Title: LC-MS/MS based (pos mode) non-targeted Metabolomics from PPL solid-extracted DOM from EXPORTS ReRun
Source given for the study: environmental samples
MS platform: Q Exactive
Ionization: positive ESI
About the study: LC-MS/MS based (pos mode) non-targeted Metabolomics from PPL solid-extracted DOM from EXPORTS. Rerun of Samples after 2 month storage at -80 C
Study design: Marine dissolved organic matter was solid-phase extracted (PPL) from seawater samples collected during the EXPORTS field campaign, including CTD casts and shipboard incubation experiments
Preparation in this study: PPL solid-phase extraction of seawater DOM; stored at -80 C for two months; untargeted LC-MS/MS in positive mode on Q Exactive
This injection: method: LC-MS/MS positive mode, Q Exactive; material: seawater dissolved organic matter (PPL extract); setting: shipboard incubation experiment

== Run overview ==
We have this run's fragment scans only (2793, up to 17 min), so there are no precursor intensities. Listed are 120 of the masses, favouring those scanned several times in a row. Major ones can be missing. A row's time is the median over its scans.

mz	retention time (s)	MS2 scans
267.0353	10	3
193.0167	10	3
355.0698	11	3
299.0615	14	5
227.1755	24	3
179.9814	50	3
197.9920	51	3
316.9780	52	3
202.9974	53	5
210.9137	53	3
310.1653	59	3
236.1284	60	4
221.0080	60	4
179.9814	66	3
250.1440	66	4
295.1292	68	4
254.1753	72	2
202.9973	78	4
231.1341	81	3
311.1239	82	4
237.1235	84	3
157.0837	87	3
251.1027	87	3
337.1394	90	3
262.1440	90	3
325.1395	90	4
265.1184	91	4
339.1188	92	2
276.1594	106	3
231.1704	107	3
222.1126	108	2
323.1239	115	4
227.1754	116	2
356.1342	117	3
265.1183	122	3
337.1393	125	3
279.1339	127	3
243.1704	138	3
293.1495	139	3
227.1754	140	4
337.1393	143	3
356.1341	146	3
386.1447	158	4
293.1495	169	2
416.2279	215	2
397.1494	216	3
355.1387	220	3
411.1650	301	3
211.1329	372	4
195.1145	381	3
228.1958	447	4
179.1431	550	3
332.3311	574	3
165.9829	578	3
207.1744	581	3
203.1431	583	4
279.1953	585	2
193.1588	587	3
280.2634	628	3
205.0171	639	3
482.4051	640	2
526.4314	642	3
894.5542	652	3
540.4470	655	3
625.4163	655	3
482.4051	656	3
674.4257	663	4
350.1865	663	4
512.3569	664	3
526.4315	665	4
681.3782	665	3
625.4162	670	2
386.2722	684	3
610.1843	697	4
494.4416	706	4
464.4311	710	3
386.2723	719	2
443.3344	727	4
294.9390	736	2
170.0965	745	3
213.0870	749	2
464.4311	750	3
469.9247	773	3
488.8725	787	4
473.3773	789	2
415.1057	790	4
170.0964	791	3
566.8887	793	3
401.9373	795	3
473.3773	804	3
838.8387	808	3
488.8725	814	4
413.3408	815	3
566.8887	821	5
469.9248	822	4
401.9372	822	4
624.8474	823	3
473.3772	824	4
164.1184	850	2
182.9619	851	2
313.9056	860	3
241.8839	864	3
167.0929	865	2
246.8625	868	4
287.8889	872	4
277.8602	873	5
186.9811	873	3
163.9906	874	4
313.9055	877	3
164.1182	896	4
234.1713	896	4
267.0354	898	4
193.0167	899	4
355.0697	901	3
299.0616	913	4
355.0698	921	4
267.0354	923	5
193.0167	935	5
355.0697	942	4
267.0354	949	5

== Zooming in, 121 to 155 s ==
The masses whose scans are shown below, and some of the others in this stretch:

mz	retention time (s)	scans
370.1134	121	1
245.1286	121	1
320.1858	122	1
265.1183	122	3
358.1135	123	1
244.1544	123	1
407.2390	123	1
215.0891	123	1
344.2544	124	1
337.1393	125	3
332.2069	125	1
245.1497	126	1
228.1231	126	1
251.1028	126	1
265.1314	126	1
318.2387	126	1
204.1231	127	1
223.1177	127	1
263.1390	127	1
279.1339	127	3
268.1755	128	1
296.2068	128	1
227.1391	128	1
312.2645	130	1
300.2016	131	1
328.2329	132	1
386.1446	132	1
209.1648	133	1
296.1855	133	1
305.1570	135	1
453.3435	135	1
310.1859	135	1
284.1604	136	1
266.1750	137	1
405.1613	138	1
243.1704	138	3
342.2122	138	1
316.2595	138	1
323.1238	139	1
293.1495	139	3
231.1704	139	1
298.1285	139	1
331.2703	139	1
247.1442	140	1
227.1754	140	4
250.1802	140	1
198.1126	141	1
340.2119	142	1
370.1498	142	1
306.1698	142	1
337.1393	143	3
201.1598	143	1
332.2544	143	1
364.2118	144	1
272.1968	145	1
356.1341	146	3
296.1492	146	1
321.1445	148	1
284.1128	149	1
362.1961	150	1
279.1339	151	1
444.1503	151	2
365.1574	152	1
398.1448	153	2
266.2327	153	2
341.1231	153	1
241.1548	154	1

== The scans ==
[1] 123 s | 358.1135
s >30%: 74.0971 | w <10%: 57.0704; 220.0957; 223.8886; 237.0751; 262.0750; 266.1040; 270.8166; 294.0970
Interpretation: Ion formula probably C15H20NO9+. A better scan would help confirm this.
Fragment ions:
- 294.0970 C14H16NO6+ (CH2O2 + H2O lost)
- 74.0971 C4H12N+
- 57.0704 C4H9+

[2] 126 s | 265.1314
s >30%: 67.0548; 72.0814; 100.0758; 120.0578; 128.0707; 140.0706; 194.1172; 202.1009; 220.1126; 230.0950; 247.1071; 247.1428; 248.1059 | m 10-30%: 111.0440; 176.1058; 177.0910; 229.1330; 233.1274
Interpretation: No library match. No formula scored well. Precursor loses NH3 to 248.1059, H2O + NH3 to 230.0950. Fragments with one fitting formula: 140.0706 C7H10NO2+, 128.0707 C6H10NO2+, 100.0758 C5H10NO+, 67.0548 C5H7+.

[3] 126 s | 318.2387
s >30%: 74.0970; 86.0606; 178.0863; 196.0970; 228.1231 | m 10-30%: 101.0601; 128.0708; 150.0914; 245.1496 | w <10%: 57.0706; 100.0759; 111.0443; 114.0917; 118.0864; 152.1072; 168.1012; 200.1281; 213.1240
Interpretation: Ion formula probably C15H32N3O4+.
Fragment ions:
- 245.1496 C11H21N2O4+ (C4H11N lost)
- 200.1281 C10H18NO3+ (C5H14N2O lost)
- 152.1072 C9H14NO+
- 150.0914 C9H12NO+
- 128.0708 C6H10NO2+ (C9H22N2O2 lost)
- 118.0864 C5H12NO2+
- 114.0917 C6H12NO+
- 101.0601 C5H9O2+
- 100.0759 C5H10NO+
- 86.0606 C4H8NO+
- 74.0970 C4H12N+
- 57.0706 C4H9+

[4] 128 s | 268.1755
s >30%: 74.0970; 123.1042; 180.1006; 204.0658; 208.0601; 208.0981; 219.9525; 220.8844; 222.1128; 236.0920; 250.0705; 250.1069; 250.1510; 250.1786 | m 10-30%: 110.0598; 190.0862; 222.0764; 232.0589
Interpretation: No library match. No formula scored well. Fragments with one fitting formula: 74.0970 C4H12N+.

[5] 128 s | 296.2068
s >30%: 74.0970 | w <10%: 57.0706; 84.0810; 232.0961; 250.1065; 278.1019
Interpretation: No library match. Candidate ion formulas, none certain: C13H30NO6+ 0.47. Fragments with one fitting formula: 74.0970 C4H12N+.

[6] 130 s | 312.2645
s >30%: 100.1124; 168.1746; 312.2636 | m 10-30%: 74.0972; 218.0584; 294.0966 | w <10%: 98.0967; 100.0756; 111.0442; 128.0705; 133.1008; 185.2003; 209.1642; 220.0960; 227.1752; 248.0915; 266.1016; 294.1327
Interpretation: Ion formula probably C17H34N3O2+.
Fragment ions:
- 312.2636 precursor
- 227.1752 C12H23N2O2+ (C5H11N lost)
- 168.1746 C11H22N+ (C6H12N2O2 lost)
- 133.1008 C10H13+
- 128.0705 C6H10NO2+ (C11H24N2 lost)
- 111.0442 C6H7O2+
- 100.1124 C6H14N+
- 100.0756 C5H10NO+
- 98.0967 C6H12N+
- 74.0972 C4H12N+

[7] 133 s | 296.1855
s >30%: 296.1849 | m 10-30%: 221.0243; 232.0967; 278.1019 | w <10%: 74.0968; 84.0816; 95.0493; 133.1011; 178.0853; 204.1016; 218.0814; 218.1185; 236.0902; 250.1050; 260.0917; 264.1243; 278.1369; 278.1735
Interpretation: Ion formula probably C16H26NO4+.

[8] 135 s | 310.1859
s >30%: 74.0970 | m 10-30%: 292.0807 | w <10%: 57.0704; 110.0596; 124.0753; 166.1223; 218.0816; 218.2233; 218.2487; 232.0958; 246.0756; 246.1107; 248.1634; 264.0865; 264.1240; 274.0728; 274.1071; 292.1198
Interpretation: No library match. Candidate ion formulas, none certain: C13H28NO7+ 0.11. Fragments with one fitting formula: 74.0970 C4H12N+, 57.0704 C4H9+.

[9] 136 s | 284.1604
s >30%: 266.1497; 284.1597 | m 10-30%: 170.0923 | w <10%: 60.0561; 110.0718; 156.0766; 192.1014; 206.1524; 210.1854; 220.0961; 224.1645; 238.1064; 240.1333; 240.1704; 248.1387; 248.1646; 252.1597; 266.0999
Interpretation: Ion formula probably C13H22N3O4+. Another ion of the same compound would help confirm this.
Fragment ions:
- 284.1597 precursor
- 266.1497 C13H20N3O3+ (H2O lost)
- 240.1704 C12H22N3O2+ (CO2 lost)
- 192.1014 C11H14NO2+ (C2H8N2O2 lost)
- 170.0923 C7H12N3O2+ (C6H10O2 lost)
- 156.0766 C6H10N3O2+ (C7H12O2 lost)
- 110.0718 C5H8N3+ (C8H14O4 lost)

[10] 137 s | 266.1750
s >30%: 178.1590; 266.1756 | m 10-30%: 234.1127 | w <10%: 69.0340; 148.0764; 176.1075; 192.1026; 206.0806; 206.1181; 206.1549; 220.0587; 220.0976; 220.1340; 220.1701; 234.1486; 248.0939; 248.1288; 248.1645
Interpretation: Composition C15H24NO3+; not identified further.
Fragment ions:
- 266.1756 precursor
- 248.1645 C15H22NO2+ (H2O lost)
- 234.1486 C14H20NO2+ (CH4O lost)
- 220.1340 C13H18NO2+ (C2H6O lost)
- 206.1549 C13H20NO+ (C2H4O2 lost)
- 206.1181 C12H16NO2+ (C3H8O lost)
- 178.1590 C12H20N+ (C3H4O3 lost)
- 148.0764 C9H10NO+ (C6H14O2 lost)

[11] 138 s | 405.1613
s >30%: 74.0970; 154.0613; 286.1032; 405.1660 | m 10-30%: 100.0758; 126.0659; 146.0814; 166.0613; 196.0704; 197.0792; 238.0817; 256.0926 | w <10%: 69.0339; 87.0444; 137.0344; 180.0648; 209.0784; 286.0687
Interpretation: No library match. No formula scored well. Fragments with one fitting formula: 154.0613 C6H8N3O2+, 146.0814 C6H12NO3+, 137.0344 C6H5N2O2+, 100.0758 C5H10NO+, 87.0444 C4H7O2+, 74.0970 C4H12N+, 69.0339 C4H5O+.

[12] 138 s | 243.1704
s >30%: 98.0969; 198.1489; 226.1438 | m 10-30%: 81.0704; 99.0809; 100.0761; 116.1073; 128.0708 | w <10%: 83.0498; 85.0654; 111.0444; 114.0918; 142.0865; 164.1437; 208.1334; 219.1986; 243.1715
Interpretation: Composition C12H23N2O3+; not identified further.
Fragment ions:
- 243.1715 precursor
- 226.1438 C12H20NO3+ (NH3 lost)
- 208.1334 C12H18NO2+ (H2O + NH3 lost)
- 198.1489 C11H20NO2+ (CH3NO lost)
- 128.0708 C6H10NO2+ (C6H13NO lost)
- 116.1073 C6H14NO+ (C6H9NO2 lost)
- 111.0444 C6H7O2+ (C6H16N2O lost)
- 100.0761 C5H10NO+ (C7H13NO2 lost)
- 99.0809 C6H11O+ (C6H12N2O2 lost)
- 98.0969 C6H12N+ (C6H11NO3 lost)
- 81.0704 C6H9+ (C6H14N2O3 lost)

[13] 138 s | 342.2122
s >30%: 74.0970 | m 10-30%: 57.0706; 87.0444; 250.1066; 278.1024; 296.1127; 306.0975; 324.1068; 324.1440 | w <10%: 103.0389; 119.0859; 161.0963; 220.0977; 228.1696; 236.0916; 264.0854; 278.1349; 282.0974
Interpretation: Ion formula probably C14H32NO8+. A better scan would help confirm this.
Fragment ions:
- 161.0963 C11H13O+
- 119.0859 C9H11+
- 103.0389 C4H7O3+
- 87.0444 C4H7O2+
- 57.0706 C4H9+

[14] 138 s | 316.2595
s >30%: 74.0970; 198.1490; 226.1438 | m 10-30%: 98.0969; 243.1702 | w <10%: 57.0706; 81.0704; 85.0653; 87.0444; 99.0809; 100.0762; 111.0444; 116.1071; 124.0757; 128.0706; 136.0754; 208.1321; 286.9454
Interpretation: Ion formula probably C16H34N3O3+. Another ion of the same compound would help confirm this.
Fragment ions:
- 243.1702 C12H23N2O3+ (C4H11N lost)
- 198.1490 C11H20NO2+ (C5H14N2O lost)
- 128.0706 C6H10NO2+ (C10H24N2O lost)
- 116.1071 C6H14NO+
- 100.0762 C5H10NO+
- 99.0809 C6H11O+
- 98.0969 C6H12N+
- 81.0704 C6H9+
- 74.0970 C4H12N+
- 57.0706 C4H9+

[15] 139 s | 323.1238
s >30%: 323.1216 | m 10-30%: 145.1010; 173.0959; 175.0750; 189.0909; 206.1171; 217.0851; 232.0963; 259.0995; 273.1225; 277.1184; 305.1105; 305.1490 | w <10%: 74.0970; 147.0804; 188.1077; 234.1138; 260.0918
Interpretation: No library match. No formula scored well. Precursor loses CH2O2 to 277.1184. Fragments with one fitting formula: 147.0804 C10H11O+, 74.0970 C4H12N+.

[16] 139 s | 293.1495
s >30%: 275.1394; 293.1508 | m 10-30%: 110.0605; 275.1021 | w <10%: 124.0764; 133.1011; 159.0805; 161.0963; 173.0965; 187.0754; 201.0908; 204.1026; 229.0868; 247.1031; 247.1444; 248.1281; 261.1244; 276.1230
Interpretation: C15H21N2O4+; most likely C15H20N2O4 as [M+H]+. No structure assigned. A better scan would help confirm this.
Fragment ions:
- 293.1508 precursor
- 276.1230 C15H18NO4+ (NH3 lost)
- 275.1394 C15H19N2O3+ (H2O lost)
- 261.1244 C14H17N2O3+ (CH4O lost)
- 248.1281 C14H18NO3+ (CH3NO lost)
- 247.1444 C14H19N2O2+ (CH2O2 lost)
- 229.0868 C14H13O3+
- 204.1026 C12H14NO2+ (C3H7NO2 lost)
- 201.0908 C13H13O2+ (C2H8N2O2 lost)
- 187.0754 C12H11O2+ (C3H10N2O2 lost)
- 173.0965 C12H13O+ (C3H8N2O3 lost)
- 161.0963 C11H13O+ (C4H8N2O3 lost)
- 159.0805 C11H11O+ (C4H10N2O3 lost)
- 133.1011 C10H13+ (C5H8N2O4 lost)
- 124.0764 C7H10NO+ (C8H11NO3 lost)
- 110.0605 C6H8NO+ (C9H13NO3 lost)

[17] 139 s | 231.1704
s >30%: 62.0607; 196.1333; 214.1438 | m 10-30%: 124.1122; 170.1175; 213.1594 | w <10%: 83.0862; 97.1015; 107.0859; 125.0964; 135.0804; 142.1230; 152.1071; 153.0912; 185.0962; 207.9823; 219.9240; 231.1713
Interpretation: Tentatively N'-(2-hydroxyethyl)nonanediamide, NC(=O)CCCCCCCC(=O)NCCO (C11H22N2O3, [M+H]+).
Possible structures for C11H22N2O3 [M+H]+ (probability):
- N'-(2-hydroxyethyl)nonanediamide, NC(=O)CCCCCCCC(=O)NCCO 0.52
- other 0.48
Fragment ions:
- 231.1713 precursor
- 214.1438 C11H20NO3+ (NH3 lost)
- 213.1594 C11H21N2O2+ (H2O lost)
- 196.1333 C11H18NO2+ (H2O + NH3 lost)
- 170.1175 C9H16NO2+ (C2H7NO lost)
- 153.0912 C9H13O2+
- 152.1071 C9H14NO+
- 142.1230 C8H16NO+ (C3H7NO2 lost)
- 135.0804 C9H11O+
- 125.0964 C8H13O+ (C3H10N2O2 lost)
- 124.1122 C8H14N+ (C3H9NO3 lost)
- 107.0859 C8H11+
- 97.1015 C7H13+ (C4H10N2O3 lost)
- 62.0607 C2H8NO+ (C9H15NO2 lost)

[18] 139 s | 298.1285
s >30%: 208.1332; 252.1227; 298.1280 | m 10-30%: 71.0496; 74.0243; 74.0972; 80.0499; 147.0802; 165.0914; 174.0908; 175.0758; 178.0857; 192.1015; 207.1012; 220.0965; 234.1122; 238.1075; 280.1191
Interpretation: C14H20NO6+; most likely C14H19NO6 as [M+H]+. No structure assigned.
Fragment ions:
- 298.1280 precursor
- 280.1191 C14H18NO5+ (H2O lost)
- 252.1227 C13H18NO4+ (CH2O2 lost)
- 238.1075 C12H16NO4+ (C2H4O2 lost)
- 234.1122 C13H16NO3+ (CH2O2 + H2O lost)
- 220.0965 C12H14NO3+ (C2H6O3 lost)
- 208.1332 C12H18NO2+ (C2H2O4 lost)
- 207.1012 C12H15O3+ (C2H5NO3 lost)
- 192.1015 C11H14NO2+ (C3H6O4 lost)
- 178.0857 C10H12NO2+ (C4H8O4 lost)
- 175.0758 C11H11O2+ (C3H9NO4 lost)
- 174.0908 C11H12NO+ (C3H8O5 lost)
- 165.0914 C10H13O2+ (C4H7NO4 lost)
- 147.0802 C10H11O+ (C4H9NO5 lost)
- 80.0499 C5H6N+
- 74.0972 C4H12N+
- 74.0243 C2H4NO2+
- 71.0496 C4H7O+

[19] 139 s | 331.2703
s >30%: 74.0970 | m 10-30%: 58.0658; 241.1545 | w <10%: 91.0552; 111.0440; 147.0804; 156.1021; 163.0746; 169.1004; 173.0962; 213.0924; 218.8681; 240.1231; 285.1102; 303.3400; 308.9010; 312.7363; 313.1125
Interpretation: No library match. Candidate ion formulas, none certain: C16H35N4O3+ 0.11. Fragments with one fitting formula: 156.1021 C8H14NO2+, 111.0440 C6H7O2+, 74.0970 C4H12N+.

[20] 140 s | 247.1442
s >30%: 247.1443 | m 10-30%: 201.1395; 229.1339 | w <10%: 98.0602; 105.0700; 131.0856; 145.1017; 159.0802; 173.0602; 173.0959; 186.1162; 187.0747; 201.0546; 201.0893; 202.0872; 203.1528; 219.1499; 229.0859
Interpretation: Composition C14H19N2O2+; not identified further.
Fragment ions:
- 247.1443 precursor
- 229.1339 C14H17N2O+ (H2O lost)
- 219.1499 C13H19N2O+ (CO lost)
- 202.0872 C12H12NO2+ (C2H7N lost)
- 201.1395 C13H17N2+ (CH2O2 lost)
- 173.0959 C12H13O+ (C2H6N2O lost)
- 173.0602 C11H9O2+ (C3H10N2 lost)
- 159.0802 C11H11O+ (C3H8N2O lost)
- 145.1017 C11H13+ (C3H6N2O2 lost)
- 131.0856 C10H11+ (C4H8N2O2 lost)
- 105.0700 C8H9+ (C6H10N2O2 lost)
- 98.0602 C5H8NO+ (C9H11NO lost)

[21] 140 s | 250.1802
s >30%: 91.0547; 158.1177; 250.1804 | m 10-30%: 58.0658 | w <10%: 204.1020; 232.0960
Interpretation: C15H24NO2+; most likely C15H24NO2 as [M]+. No structure assigned.
Possible structures (probability):
- C[N+](C)(CCCCCC(=O)O)Cc1ccccc1 as [M]+ (in silico) 0.21
- 8-(benzylamino)octanoic acid, O=C(O)CCCCCCCNCc1ccccc1 as [M+H]+ 0.03
- other 0.76
Fragment ions:
- 250.1804 precursor
- 158.1177 C8H16NO2+ (C7H8 lost)
- 91.0547 C7H7+ (C8H17NO2 lost)
- 58.0658 C3H8N+ (C12H16O2 lost)

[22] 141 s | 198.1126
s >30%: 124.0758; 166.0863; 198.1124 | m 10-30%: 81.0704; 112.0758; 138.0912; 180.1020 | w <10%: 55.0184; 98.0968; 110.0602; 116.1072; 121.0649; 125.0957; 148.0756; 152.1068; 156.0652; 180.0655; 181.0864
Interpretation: Composition C10H16NO3+; not identified further.
Fragment ions:
- 198.1124 precursor
- 181.0864 C10H13O3+ (NH3 lost)
- 180.1020 C10H14NO2+ (H2O lost)
- 166.0863 C9H12NO2+ (CH4O lost)
- 156.0652 C7H10NO3+ (C3H6 lost)
- 152.1068 C9H14NO+ (CH2O2 lost)
- 148.0756 C9H10NO+
- 138.0912 C8H12NO+ (C2H4O2 lost)
- 125.0957 C8H13O+ (C2H3NO2 lost)
- 124.0758 C7H10NO+ (C3H6O2 lost)
- 121.0649 C8H9O+ (C2H7NO2 lost)
- 116.1072 C6H14NO+ (C4H2O2 lost)
- 112.0758 C6H10NO+ (C4H6O2 lost)
- 110.0602 C6H8NO+ (C4H8O2 lost)
- 98.0968 C6H12N+ (C4H4O3 lost)
- 81.0704 C6H9+ (C4H7NO3 lost)
- 55.0184 C3H3O+ (C7H13NO2 lost)

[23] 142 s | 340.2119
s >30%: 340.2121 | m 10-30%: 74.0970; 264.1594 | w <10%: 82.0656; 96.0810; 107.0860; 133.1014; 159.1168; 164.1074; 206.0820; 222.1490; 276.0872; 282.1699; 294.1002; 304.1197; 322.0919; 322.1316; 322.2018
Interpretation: Ion formula probably C18H30NO5+.
Fragment ions:
- 340.2121 precursor
- 322.2018 C18H28NO4+ (H2O lost)
- 282.1699 C15H24NO4+ (C3H6O lost)
- 264.1594 C15H22NO3+ (C3H8O2 lost)
- 222.1490 C13H20NO2+ (C5H10O3 lost)
- 164.1074 C10H14NO+ (C8H16O4 lost)
- 159.1168 C12H15+ (C6H15NO5 lost)
- 133.1014 C10H13+
- 107.0860 C8H11+
- 96.0810 C6H10N+
- 82.0656 C5H8N+
- 74.0970 C4H12N+

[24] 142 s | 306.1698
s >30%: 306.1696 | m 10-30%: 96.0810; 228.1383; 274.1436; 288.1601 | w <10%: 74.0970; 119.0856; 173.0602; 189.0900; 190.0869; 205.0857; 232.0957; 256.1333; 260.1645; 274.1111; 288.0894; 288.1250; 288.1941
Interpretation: C17H24NO4+; most likely C17H23NO4 as [M+H]+. No structure assigned.
Fragment ions:
- 306.1696 precursor
- 288.1601 C17H22NO3+ (H2O lost)
- 274.1436 C16H20NO3+ (CH4O lost)
- 260.1645 C16H22NO2+ (CH2O2 lost)
- 256.1333 C16H18NO2+
- 228.1383 C15H18NO+ (C2H6O3 lost)
- 205.0857 C12H13O3+ (C5H11NO lost)
- 190.0869 C11H12NO2+ (C6H12O2 lost)
- 173.0602 C11H9O2+ (C6H15NO2 lost)
- 119.0856 C9H11+ (C8H13NO4 lost)
- 96.0810 C6H10N+
- 74.0970 C4H12N+

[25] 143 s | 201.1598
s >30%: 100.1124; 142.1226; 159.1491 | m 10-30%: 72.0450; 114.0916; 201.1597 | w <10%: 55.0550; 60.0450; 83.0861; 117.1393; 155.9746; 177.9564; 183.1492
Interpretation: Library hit: N,n'-diacetyl-1,6-diaminohexane; C10H20N2O2; [M+H]+; CC(=O)NCCCCCCNC(C)=O. Belongs to Carboxylic acids and derivatives.
Fragment ions:
- 201.1597 precursor
- 183.1492 C10H19N2O+ (H2O lost)
- 159.1491 C8H19N2O+ (C2H2O lost)
- 142.1226 C8H16NO+ (*CCCCCCNC(C)=O)
- 117.1393 C6H17N2+ (C4H4O2 lost)
- 100.1124 C6H14N+ (C4H7NO2 lost)
- 83.0861 C6H11+ (C4H10N2O2 lost)
- 72.0450 C3H6NO+ (C7H15NO lost)
- 60.0450 C2H6NO+ (C8H15NO lost)
- 55.0550 C4H7+ (C6H14N2O2 lost)

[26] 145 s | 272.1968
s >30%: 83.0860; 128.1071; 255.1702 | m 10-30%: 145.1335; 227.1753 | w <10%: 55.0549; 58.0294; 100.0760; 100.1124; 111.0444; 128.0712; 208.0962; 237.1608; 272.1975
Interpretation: Composition C13H26N3O3+; not identified further. Class: Carboxylic acids and derivatives.
Fragment ions:
- 272.1975 precursor
- 255.1702 C13H23N2O3+ (NH3 lost)
- 227.1753 C12H23N2O2+ (CH3NO lost)
- 145.1335 C7H17N2O+ (C6H9NO2 lost)
- 128.1071 C7H14NO+ (C6H12N2O2 lost)
- 128.0712 C6H10NO2+ (C7H16N2O lost)
- 111.0444 C6H7O2+ (C7H19N3O lost)
- 100.1124 C6H14N+ (C7H12N2O3 lost)
- 100.0760 C5H10NO+ (C8H16N2O2 lost)
- 83.0860 C6H11+ (C7H15N3O3 lost)
- 58.0294 C2H4NO+
- 55.0549 C4H7+

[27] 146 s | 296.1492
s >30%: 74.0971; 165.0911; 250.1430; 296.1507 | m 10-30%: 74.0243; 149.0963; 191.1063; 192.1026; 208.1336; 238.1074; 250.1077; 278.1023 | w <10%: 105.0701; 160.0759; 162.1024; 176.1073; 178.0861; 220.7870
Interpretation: C15H22NO5+; most likely C15H21NO5 as [M+H]+. No structure assigned.
Fragment ions:
- 296.1507 precursor
- 250.1077 C13H16NO4+ (C2H6O lost)
- 238.1074 C12H16NO4+ (C3H6O lost)
- 208.1336 C12H18NO2+ (C3H4O3 lost)
- 192.1026 C11H14NO2+ (C4H8O3 lost)
- 191.1063 C12H15O2+ (C3H7NO3 lost)
- 178.0861 C10H12NO2+ (C5H10O3 lost)
- 176.1073 C11H14NO+ (C4H8O4 lost)
- 165.0911 C10H13O2+ (C5H9NO3 lost)
- 160.0759 C10H10NO+ (C5H12O4 lost)
- 149.0963 C10H13O+ (C5H9NO4 lost)
- 105.0701 C8H9+ (C7H13NO5 lost)
- 74.0971 C4H12N+
- 74.0243 C2H4NO2+

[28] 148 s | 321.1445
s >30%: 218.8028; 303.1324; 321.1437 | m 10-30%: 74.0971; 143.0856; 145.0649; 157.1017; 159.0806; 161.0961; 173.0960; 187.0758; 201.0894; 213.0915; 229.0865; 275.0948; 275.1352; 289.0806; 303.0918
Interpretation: Ion formula probably C16H21N2O5+. The call may need more than this one scan.
Fragment ions:
- 321.1437 precursor
- 229.0865 C14H13O3+ (C2H8N2O2 lost)
- 213.0915 C14H13O2+ (C2H8N2O3 lost)
- 187.0758 C12H11O2+ (C4H10N2O3 lost)
- 173.0960 C12H13O+ (C4H8N2O4 lost)
- 161.0961 C11H13O+ (C5H8N2O4 lost)
- 159.0806 C11H11O+ (C5H10N2O4 lost)
- 157.1017 C12H13+ (C4H8N2O5 lost)
- 145.0649 C10H9O+ (C6H12N2O4 lost)
- 143.0856 C11H11+ (C5H10N2O5 lost)
- 74.0971 C4H12N+

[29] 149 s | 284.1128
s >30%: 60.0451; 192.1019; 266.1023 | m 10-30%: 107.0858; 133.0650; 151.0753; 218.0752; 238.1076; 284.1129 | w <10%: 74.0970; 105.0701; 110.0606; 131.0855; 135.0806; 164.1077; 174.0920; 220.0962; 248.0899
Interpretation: C13H18NO6+; most likely C13H17NO6 as [M+H]+. No structure assigned.
Fragment ions:
- 284.1129 precursor
- 266.1023 C13H16NO5+ (H2O lost)
- 238.1076 C12H16NO4+ (CH2O2 lost)
- 192.1019 C11H14NO2+ (C2H4O4 lost)
- 151.0753 C9H11O2+ (C4H7NO4 lost)
- 133.0650 C9H9O+ (C4H9NO5 lost)
- 131.0855 C10H11+ (C3H7NO6 lost)
- 107.0858 C8H11+ (C5H7NO6 lost)
- 105.0701 C8H9+ (C5H9NO6 lost)
- 74.0970 C4H12N+
- 60.0451 C2H6NO+

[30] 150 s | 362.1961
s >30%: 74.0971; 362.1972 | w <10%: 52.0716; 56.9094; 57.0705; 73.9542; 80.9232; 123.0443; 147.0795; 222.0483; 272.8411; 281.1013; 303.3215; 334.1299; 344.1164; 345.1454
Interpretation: Ion formula probably C20H28NO5+.
Fragment ions:
- 362.1972 precursor
- 123.0443 C7H7O2+
- 74.0971 C4H12N+
- 57.0705 C4H9+

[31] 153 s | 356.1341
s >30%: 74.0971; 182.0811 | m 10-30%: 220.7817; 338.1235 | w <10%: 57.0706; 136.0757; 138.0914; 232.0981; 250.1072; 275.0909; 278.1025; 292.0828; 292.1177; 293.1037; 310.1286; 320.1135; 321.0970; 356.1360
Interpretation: C16H22NO8+; most likely C16H21NO8 as [M+H]+. No structure assigned.
Fragment ions:
- 356.1360 precursor
- 338.1235 C16H20NO7+ (H2O lost)
- 321.0970 C16H17O7+ (H2O + NH3 lost)
- 320.1135 C16H18NO6+ (2 H2O lost)
- 310.1286 C15H20NO6+ (CH2O2 lost)
- 292.1177 C15H18NO5+ (CH2O2 + H2O lost)
- 292.0828 C14H14NO6+
- 278.1025 C14H16NO5+ (C2H6O3 lost)
- 250.1072 C13H16NO4+ (C3H6O4 lost)
- 232.0981 C13H14NO3+ (C3H8O5 lost)
- 182.0811 C9H12NO3+ (C7H10O5 lost)
- 138.0914 C8H12NO+
- 136.0757 C8H10NO+
- 74.0971 C4H12N+
- 57.0706 C4H9+

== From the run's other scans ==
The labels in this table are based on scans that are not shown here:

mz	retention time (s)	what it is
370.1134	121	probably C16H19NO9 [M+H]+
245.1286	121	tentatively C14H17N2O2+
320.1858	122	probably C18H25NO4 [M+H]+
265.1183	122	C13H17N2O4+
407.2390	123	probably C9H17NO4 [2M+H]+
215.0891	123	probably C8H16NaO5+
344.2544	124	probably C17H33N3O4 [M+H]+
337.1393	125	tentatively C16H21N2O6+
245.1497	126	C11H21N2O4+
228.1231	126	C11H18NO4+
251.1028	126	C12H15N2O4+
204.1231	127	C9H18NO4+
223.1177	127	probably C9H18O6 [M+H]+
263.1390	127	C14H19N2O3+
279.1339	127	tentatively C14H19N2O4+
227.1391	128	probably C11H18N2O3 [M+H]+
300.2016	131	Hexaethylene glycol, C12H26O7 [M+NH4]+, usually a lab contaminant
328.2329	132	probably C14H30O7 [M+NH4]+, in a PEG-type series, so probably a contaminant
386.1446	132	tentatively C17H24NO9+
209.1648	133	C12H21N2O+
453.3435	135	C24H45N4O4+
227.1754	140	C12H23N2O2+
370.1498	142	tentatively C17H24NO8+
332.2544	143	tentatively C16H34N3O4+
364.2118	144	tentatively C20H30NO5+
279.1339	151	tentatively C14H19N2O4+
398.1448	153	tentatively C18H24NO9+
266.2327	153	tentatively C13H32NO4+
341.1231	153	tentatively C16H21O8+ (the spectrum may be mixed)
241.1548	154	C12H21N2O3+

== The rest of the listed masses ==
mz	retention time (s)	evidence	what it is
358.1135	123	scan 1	tentatively C15H20NO9+
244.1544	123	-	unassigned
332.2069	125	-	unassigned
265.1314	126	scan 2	unassigned
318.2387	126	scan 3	tentatively C15H32N3O4+
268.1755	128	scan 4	unassigned
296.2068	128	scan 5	unassigned
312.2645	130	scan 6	tentatively C17H34N3O2+
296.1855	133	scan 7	tentatively C16H26NO4+
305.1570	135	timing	probably [M+Na]+ of the molecule that gives 300.2016 (Hexaethylene glycol), usually a lab contaminant
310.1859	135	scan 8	unassigned
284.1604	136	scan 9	tentatively C13H22N3O4+
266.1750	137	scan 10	C15H24NO3+
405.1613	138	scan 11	unassigned
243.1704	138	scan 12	C12H23N2O3+
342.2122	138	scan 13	tentatively C14H32NO8+
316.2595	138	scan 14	tentatively C16H34N3O3+
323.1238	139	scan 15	unassigned
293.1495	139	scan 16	probably C15H20N2O4 [M+H]+
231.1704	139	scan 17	tentatively N'-(2-hydroxyethyl)nonanediamide, C11H22N2O3 [M+H]+
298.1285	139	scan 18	probably C14H19NO6 [M+H]+
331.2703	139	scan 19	unassigned
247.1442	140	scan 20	C14H19N2O2+
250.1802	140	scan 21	probably C15H24NO2 [M]+
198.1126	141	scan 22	C10H16NO3+
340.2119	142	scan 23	tentatively C18H30NO5+
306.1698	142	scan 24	probably C17H23NO4 [M+H]+
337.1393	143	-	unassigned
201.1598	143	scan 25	putatively N,n'-diacetyl-1,6-diaminohexane, C10H20N2O2 [M+H]+
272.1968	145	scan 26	C13H26N3O3+
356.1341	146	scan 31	probably C16H21NO8 [M+H]+
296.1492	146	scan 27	probably C15H21NO5 [M+H]+
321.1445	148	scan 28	tentatively C16H21N2O5+
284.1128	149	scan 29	probably C13H17NO6 [M+H]+
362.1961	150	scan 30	tentatively C20H28NO5+
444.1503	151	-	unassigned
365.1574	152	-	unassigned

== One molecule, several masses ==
- At 131 s, 2 masses probably come from one molecule, Hexaethylene glycol (C12H26O7), usually a lab contaminant: 300.2016 [M+NH4]+ and 305.1570 [M+Na]+.